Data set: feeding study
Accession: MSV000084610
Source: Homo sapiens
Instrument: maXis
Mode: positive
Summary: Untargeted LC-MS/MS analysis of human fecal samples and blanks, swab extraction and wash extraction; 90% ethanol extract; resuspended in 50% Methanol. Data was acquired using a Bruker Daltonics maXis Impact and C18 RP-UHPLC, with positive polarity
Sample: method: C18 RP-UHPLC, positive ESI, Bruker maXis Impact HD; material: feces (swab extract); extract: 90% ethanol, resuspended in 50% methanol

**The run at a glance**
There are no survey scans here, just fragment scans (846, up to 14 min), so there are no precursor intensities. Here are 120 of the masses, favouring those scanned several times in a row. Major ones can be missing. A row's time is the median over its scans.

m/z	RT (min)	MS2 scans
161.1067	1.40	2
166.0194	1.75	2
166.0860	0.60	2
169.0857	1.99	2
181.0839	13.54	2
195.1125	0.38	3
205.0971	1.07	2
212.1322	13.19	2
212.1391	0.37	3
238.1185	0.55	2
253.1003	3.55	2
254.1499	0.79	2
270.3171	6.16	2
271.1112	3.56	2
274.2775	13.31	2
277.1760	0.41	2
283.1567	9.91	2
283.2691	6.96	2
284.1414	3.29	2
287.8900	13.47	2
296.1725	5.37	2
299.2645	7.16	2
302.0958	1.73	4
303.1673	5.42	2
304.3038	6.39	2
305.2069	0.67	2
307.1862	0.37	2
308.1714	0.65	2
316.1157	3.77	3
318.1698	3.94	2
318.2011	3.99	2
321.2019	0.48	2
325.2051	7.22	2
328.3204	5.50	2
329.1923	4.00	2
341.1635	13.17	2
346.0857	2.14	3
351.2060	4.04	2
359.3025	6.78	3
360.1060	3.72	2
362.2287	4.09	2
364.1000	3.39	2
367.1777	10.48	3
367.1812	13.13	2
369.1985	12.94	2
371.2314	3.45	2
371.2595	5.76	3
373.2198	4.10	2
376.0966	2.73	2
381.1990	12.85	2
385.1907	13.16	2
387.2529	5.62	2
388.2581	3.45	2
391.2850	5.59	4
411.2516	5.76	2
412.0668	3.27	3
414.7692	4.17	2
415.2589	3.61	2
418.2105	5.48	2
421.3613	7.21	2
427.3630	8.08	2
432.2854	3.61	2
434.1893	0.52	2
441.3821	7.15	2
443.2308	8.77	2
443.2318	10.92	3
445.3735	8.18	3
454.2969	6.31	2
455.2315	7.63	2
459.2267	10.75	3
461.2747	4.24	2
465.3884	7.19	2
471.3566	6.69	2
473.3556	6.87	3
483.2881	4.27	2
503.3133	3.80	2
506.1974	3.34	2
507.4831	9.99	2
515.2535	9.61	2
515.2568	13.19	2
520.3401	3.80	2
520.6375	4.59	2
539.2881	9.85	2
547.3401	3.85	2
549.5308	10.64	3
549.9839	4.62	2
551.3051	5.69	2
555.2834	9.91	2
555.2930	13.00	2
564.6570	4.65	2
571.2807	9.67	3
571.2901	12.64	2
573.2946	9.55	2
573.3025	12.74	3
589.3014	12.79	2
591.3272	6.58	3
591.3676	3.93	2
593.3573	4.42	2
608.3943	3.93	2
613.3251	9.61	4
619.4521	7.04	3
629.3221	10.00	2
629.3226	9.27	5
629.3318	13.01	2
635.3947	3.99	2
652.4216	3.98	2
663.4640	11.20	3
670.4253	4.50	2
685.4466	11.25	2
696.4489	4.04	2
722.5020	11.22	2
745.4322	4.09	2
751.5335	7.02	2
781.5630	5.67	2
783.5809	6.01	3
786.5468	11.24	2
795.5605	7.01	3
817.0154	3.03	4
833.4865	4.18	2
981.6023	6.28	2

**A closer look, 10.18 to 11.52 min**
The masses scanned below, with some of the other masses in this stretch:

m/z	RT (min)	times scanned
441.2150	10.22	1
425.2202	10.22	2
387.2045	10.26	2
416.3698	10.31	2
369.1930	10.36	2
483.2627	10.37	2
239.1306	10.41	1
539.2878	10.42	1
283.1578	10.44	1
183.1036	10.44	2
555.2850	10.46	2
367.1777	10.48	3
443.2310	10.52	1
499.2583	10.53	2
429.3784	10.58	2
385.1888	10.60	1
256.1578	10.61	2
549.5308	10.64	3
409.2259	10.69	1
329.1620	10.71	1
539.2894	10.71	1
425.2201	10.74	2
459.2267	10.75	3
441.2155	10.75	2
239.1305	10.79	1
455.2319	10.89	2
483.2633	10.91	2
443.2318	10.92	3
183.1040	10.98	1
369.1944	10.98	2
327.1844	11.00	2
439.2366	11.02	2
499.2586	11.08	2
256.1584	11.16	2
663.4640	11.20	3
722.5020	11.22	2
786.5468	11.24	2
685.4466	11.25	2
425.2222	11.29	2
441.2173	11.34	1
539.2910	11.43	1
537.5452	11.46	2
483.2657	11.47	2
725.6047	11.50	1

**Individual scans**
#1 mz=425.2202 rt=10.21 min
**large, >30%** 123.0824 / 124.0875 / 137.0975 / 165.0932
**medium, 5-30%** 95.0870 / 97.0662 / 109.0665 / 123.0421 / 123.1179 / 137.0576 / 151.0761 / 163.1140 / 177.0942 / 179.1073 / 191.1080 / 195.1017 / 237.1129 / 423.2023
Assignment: Low-mass fragments fit 137.0975 C9H13O+, 123.1179 C9H15+, 97.0662 C6H9O+, 95.0870 C7H11+.

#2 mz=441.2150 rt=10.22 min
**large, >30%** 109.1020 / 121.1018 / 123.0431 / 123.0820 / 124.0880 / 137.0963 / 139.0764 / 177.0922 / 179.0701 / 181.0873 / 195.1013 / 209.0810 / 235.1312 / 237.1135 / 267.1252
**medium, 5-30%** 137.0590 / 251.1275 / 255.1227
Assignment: Ranked ion formulas (unconfirmed): C22H33O9+ 0.11. Low-mass fragments fit 121.1018 C9H13+, 109.1020 C8H13+.

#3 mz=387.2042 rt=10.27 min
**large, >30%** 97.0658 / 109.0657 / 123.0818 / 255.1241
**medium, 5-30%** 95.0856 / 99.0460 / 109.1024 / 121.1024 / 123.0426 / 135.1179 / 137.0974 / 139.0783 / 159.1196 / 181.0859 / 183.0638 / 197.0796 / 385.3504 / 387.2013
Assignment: Ranked ion formulas (unconfirmed): C19H31O8+ 0.17. Low-mass fragments fit 137.0974 C9H13O+, 135.1179 C10H15+, 121.1024 C9H13+, 109.1024 C8H13+.

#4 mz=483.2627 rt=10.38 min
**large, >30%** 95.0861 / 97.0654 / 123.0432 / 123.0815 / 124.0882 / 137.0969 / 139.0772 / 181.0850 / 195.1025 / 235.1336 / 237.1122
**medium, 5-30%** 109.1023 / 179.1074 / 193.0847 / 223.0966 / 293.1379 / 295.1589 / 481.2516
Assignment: Low-mass fragments fit 109.1023 C8H13+, 95.0861 C7H11+.

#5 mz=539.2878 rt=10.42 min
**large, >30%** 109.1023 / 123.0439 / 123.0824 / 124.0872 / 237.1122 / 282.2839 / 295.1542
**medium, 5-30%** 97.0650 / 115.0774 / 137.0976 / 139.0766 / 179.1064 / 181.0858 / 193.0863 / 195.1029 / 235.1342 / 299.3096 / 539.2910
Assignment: Low-mass fragments fit 137.0976 C9H13O+, 109.1023 C8H13+.

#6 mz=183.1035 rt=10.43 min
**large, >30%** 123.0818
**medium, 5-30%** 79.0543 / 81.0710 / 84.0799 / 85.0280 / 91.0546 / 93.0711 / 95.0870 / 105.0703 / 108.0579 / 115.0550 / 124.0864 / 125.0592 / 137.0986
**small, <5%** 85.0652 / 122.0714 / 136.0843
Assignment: The ion is C10H15O3+.
Peaks:
- 125.0592: C7H9O2+ (C3H6O lost)
- 115.0550: C9H7+
- 105.0703: C8H9+ (C2H6O3 lost)
- 95.0870: C7H11+ (C3H4O3 lost)
- 93.0711: C7H9+ (C3H6O3 lost)
- 91.0546: C7H7+ (C3H8O3 lost)
- 85.0652: C5H9O+ (C5H6O2 lost)
- 85.0280: C4H5O2+ (C6H10O lost)
- 81.0710: C6H9+
- 79.0543: C6H7+

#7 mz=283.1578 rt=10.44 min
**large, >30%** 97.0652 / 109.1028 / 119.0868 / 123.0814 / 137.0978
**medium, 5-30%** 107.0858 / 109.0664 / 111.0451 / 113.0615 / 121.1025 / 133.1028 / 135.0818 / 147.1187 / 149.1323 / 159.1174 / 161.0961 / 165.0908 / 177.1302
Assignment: Likely artemisinin, CC1CCC2C(C)C(=O)OC3OC4(C)CCC1C32OO4 (C15H22O5, [M+H]+).
Structure candidates for C15H22O5 [M+H]+, most likely first:
- artemisinin, CC1CCC2C(C)C(=O)OC3OC4(C)CCC1C32OO4 0.71
- CC1CCC2CC(=O)OC3(C)OC4(C)CCC1C23OO4 0.05
- CC1CCC23OOC(C)(O2)C2OC3(C1)C(C)C(=O)C2C 0.04
- CC1COC2OC3(C)CCC4C(C)C(=O)CC1C24OO3 0.03
- other 0.17
Peaks:
- 165.0908: C10H13O2+
- 161.0961: C11H13O+
- 159.1174: C12H15+
- 149.1323: C11H17+
- 135.0818: C9H11O+
- 121.1025: C9H13+
- 119.0868: C9H11+
- 111.0451: C6H7O2+
- 109.1028: C8H13+
- 109.0664: C7H9O+
- 107.0858: C8H11+
- 97.0652: C6H9O+

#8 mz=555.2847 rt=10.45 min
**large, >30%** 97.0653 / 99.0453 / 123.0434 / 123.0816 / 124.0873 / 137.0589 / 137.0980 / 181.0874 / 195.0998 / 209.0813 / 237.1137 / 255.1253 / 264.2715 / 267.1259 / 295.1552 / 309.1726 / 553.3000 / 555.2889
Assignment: Ranked ion formulas (unconfirmed): C25H47O11S+ 0.08.

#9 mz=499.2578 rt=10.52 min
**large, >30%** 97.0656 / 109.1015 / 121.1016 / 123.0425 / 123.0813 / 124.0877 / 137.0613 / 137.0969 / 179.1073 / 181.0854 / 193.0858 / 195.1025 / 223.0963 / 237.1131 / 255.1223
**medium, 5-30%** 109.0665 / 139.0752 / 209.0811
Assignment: Ion formula probably C23H40NaO10+.
Peaks:
- 237.1131: C13H17O4+
- 223.0963: C12H15O4+
- 209.0811: C11H13O4+
- 195.1025: C11H15O3+
- 193.0858: C11H13O3+
- 181.0854: C10H13O3+
- 179.1073: C11H15O2+
- 139.0752: C8H11O2+
- 137.0969: C9H13O+
- 137.0613: C8H9O2+
- 121.1016: C9H13+
- 109.1015: C8H13+
- 97.0656: C6H9O+

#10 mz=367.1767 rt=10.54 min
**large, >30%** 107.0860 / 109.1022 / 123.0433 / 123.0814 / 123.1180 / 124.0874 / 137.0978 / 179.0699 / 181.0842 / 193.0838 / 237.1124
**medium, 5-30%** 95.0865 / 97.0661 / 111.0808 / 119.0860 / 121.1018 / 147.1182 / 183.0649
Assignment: Low-mass fragments fit 123.1180 C9H15+, 121.1018 C9H13+, 109.1022 C8H13+, 107.0860 C8H11+, 95.0865 C7H11+.

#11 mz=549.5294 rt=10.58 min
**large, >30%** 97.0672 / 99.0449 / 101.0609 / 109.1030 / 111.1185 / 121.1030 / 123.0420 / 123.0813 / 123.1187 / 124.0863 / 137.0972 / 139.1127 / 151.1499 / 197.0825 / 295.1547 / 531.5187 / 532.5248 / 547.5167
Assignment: Precursor loses H2O to 531.5187. Low-mass fragments fit 111.1185 C8H15+.

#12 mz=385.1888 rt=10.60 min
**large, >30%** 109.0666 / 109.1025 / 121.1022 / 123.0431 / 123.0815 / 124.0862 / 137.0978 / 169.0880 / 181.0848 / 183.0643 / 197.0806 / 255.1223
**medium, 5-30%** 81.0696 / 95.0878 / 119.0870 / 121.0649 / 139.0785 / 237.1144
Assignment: Low-mass fragments fit 121.1022 C9H13+, 109.1025 C8H13+.

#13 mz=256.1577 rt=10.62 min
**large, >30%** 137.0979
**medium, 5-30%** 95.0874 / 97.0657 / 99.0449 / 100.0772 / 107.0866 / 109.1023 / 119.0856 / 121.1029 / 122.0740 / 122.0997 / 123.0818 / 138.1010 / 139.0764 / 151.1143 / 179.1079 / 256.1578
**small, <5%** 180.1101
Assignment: The ion is C13H22NO4+. Some main peaks are unassigned, so the spectrum may be mixed.

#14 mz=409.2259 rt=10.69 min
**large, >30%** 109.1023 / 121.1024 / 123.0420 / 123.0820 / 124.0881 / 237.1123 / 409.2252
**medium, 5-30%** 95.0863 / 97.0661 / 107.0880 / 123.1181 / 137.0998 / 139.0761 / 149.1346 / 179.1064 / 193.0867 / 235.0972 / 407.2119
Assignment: Low-mass fragments fit 123.1181 C9H15+, 121.1024 C9H13+, 109.1023 C8H13+, 97.0661 C6H9O+, 95.0863 C7H11+.

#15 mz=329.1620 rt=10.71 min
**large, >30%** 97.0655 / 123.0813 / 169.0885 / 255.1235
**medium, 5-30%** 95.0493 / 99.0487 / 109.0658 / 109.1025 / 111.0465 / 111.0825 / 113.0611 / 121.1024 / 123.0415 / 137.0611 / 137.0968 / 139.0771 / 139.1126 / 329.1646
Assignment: Low-mass fragments fit 121.1024 C9H13+, 113.0611 C6H9O2+, 109.1025 C8H13+.

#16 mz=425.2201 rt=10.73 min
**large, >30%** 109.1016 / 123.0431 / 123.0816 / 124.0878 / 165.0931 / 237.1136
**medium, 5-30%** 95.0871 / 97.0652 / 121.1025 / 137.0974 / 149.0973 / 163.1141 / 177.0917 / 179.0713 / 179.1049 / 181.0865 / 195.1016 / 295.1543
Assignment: Low-mass fragments fit 137.0974 C9H13O+, 121.1025 C9H13+, 109.1016 C8H13+, 95.0871 C7H11+.

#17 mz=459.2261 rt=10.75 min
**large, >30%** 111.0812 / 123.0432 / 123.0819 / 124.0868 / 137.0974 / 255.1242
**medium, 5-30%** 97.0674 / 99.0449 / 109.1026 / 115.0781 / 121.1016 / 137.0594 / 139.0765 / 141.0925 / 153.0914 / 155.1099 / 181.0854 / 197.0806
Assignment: Low-mass fragments fit 141.0925 C8H13O2+, 137.0974 C9H13O+, 121.1016 C9H13+, 109.1026 C8H13+.

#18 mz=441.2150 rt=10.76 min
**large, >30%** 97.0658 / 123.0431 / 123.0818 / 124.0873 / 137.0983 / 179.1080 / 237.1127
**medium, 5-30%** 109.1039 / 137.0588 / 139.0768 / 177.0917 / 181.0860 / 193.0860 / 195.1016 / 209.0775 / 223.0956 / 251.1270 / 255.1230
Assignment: Unassigned.

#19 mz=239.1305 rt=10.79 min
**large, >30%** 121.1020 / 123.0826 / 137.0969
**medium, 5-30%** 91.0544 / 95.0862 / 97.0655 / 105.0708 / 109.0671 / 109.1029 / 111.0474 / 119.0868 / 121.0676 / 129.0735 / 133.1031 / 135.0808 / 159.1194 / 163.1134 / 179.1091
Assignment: The ion is C13H19O4+. This scan alone may not settle the call. Some main peaks are unassigned, so the spectrum may be mixed.

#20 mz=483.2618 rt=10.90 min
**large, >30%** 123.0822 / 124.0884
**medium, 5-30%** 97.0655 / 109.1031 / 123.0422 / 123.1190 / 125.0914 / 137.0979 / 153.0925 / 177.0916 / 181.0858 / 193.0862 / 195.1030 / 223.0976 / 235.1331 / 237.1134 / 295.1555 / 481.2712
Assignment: No annotation.

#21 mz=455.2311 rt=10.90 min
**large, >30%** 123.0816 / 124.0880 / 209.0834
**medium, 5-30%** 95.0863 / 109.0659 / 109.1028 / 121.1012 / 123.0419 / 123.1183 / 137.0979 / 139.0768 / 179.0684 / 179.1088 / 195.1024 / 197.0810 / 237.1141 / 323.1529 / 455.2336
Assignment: Low-mass fragments fit 123.1183 C9H15+, 109.1028 C8H13+, 95.0863 C7H11+.

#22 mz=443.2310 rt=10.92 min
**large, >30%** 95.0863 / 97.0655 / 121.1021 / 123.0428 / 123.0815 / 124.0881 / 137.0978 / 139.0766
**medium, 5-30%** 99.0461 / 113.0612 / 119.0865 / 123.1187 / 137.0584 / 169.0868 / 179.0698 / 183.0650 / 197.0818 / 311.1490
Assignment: Low-mass fragments fit 121.1021 C9H13+, 113.0612 C6H9O2+, 95.0863 C7H11+.

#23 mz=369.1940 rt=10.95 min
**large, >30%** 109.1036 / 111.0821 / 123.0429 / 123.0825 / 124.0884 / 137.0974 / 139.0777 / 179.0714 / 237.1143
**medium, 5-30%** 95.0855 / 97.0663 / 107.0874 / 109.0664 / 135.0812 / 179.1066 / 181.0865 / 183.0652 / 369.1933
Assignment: Low-mass fragments fit 137.0974 C9H13O+, 109.0664 C7H9O+, 97.0663 C6H9O+.

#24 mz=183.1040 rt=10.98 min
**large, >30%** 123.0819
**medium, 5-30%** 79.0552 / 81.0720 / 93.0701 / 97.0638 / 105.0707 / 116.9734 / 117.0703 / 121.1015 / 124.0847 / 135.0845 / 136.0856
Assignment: The ion is C10H15O3+.
Peaks:
- 121.1015: C9H13+ (CH2O3 lost)
- 117.0703: C9H9+
- 105.0707: C8H9+ (C2H6O3 lost)
- 97.0638: C6H9O+ (C4H6O2 lost)
- 93.0701: C7H9+ (C3H6O3 lost)
- 79.0552: C6H7+

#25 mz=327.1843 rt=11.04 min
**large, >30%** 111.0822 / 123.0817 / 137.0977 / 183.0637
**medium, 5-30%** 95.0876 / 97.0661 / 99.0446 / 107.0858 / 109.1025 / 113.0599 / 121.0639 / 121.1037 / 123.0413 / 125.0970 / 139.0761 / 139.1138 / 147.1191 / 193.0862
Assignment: Precursor loses C6H12O6 to 147.1191. Low-mass fragments fit 137.0977 C9H13O+, 109.1025 C8H13+, 107.0858 C8H11+.

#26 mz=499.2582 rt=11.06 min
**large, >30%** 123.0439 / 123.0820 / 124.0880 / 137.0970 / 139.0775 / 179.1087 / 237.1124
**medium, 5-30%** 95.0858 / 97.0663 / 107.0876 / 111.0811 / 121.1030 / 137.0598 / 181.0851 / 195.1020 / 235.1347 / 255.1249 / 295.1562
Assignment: Ion formula probably C23H40NaO10+.
Peaks:
- 295.1562: C16H23O5+
- 255.1249: C13H19O5+
- 237.1124: C13H17O4+
- 235.1347: C14H19O3+
- 195.1020: C11H15O3+
- 137.0970: C9H13O+
- 137.0598: C8H9O2+
- 123.0439: C7H7O2+
- 111.0811: C7H11O+
- 97.0663: C6H9O+
- 95.0858: C7H11+

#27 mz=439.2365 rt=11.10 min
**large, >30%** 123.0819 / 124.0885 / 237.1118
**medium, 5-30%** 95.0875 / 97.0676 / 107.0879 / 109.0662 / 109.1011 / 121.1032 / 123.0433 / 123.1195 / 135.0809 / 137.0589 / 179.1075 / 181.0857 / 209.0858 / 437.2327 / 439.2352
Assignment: Low-mass fragments fit 109.0662 C7H9O+.

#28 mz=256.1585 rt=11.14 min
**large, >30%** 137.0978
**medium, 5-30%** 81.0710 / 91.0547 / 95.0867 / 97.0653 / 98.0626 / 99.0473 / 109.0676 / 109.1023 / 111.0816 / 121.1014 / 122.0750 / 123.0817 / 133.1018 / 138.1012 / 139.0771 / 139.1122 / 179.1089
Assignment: Low-mass fragments fit 121.1014 C9H13+, 109.1023 C8H13+, 95.0867 C7H11+, 81.0710 C6H9+.

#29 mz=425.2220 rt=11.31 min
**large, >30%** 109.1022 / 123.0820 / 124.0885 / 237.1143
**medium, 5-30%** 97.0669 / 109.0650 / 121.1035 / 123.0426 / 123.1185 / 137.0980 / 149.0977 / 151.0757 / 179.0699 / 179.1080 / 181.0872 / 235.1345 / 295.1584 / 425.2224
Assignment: Low-mass fragments fit 109.1022 C8H13+.

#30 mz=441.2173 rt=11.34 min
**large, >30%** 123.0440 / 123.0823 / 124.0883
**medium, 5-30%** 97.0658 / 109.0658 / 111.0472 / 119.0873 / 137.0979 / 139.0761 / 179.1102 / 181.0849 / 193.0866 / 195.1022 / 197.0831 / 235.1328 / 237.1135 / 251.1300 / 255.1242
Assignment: Unassigned.

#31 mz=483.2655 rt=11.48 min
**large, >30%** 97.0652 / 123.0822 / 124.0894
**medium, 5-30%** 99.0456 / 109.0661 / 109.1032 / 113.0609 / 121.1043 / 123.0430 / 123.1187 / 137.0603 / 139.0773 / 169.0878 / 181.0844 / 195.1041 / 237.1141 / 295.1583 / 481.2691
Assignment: Low-mass fragments fit 99.0456 C5H7O2+.

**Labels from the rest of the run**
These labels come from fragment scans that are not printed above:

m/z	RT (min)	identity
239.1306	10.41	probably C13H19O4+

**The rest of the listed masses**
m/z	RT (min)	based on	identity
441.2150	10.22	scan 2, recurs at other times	unassigned (perhaps background, or a peak's tail)
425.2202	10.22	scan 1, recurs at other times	unassigned (perhaps background, or a peak's tail)
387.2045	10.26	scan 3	unassigned
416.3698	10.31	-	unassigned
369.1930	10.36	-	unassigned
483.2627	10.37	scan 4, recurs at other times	unassigned (perhaps background, or a peak's tail)
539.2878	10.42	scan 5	unassigned
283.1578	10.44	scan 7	likely artemisinin, C15H22O5 [M+H]+
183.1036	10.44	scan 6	C10H15O3+
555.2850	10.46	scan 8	unassigned
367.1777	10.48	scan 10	unassigned
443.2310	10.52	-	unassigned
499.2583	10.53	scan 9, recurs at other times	tentatively C23H40NaO10+ (perhaps background, or a peak's tail)
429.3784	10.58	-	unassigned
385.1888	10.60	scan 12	unassigned
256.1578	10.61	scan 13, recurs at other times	probably C13H22NO4+ (the spectrum may be mixed) (perhaps background, or a peak's tail)
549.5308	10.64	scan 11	unassigned
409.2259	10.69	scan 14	unassigned
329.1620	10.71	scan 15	unassigned
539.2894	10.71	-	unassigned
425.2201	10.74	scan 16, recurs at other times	unassigned (perhaps background, or a peak's tail)
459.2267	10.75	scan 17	unassigned
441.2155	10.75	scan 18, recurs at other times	unassigned (perhaps background, or a peak's tail)
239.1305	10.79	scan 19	probably C13H19O4+ (the spectrum may be mixed)
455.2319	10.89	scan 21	unassigned
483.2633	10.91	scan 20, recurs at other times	unassigned (perhaps background, or a peak's tail)
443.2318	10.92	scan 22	unassigned
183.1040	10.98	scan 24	C10H15O3+
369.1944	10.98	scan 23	unassigned
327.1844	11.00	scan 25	unassigned
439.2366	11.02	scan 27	unassigned
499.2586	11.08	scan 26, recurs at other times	tentatively C23H40NaO10+ (perhaps background, or a peak's tail)
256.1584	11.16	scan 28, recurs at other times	unassigned (perhaps background, or a peak's tail)
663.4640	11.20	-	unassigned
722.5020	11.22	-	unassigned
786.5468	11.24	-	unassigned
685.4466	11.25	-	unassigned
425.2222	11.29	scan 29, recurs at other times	unassigned (perhaps background, or a peak's tail)
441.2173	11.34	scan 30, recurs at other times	unassigned (perhaps background, or a peak's tail)
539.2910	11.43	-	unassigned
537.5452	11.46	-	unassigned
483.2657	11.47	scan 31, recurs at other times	unassigned (perhaps background, or a peak's tail)
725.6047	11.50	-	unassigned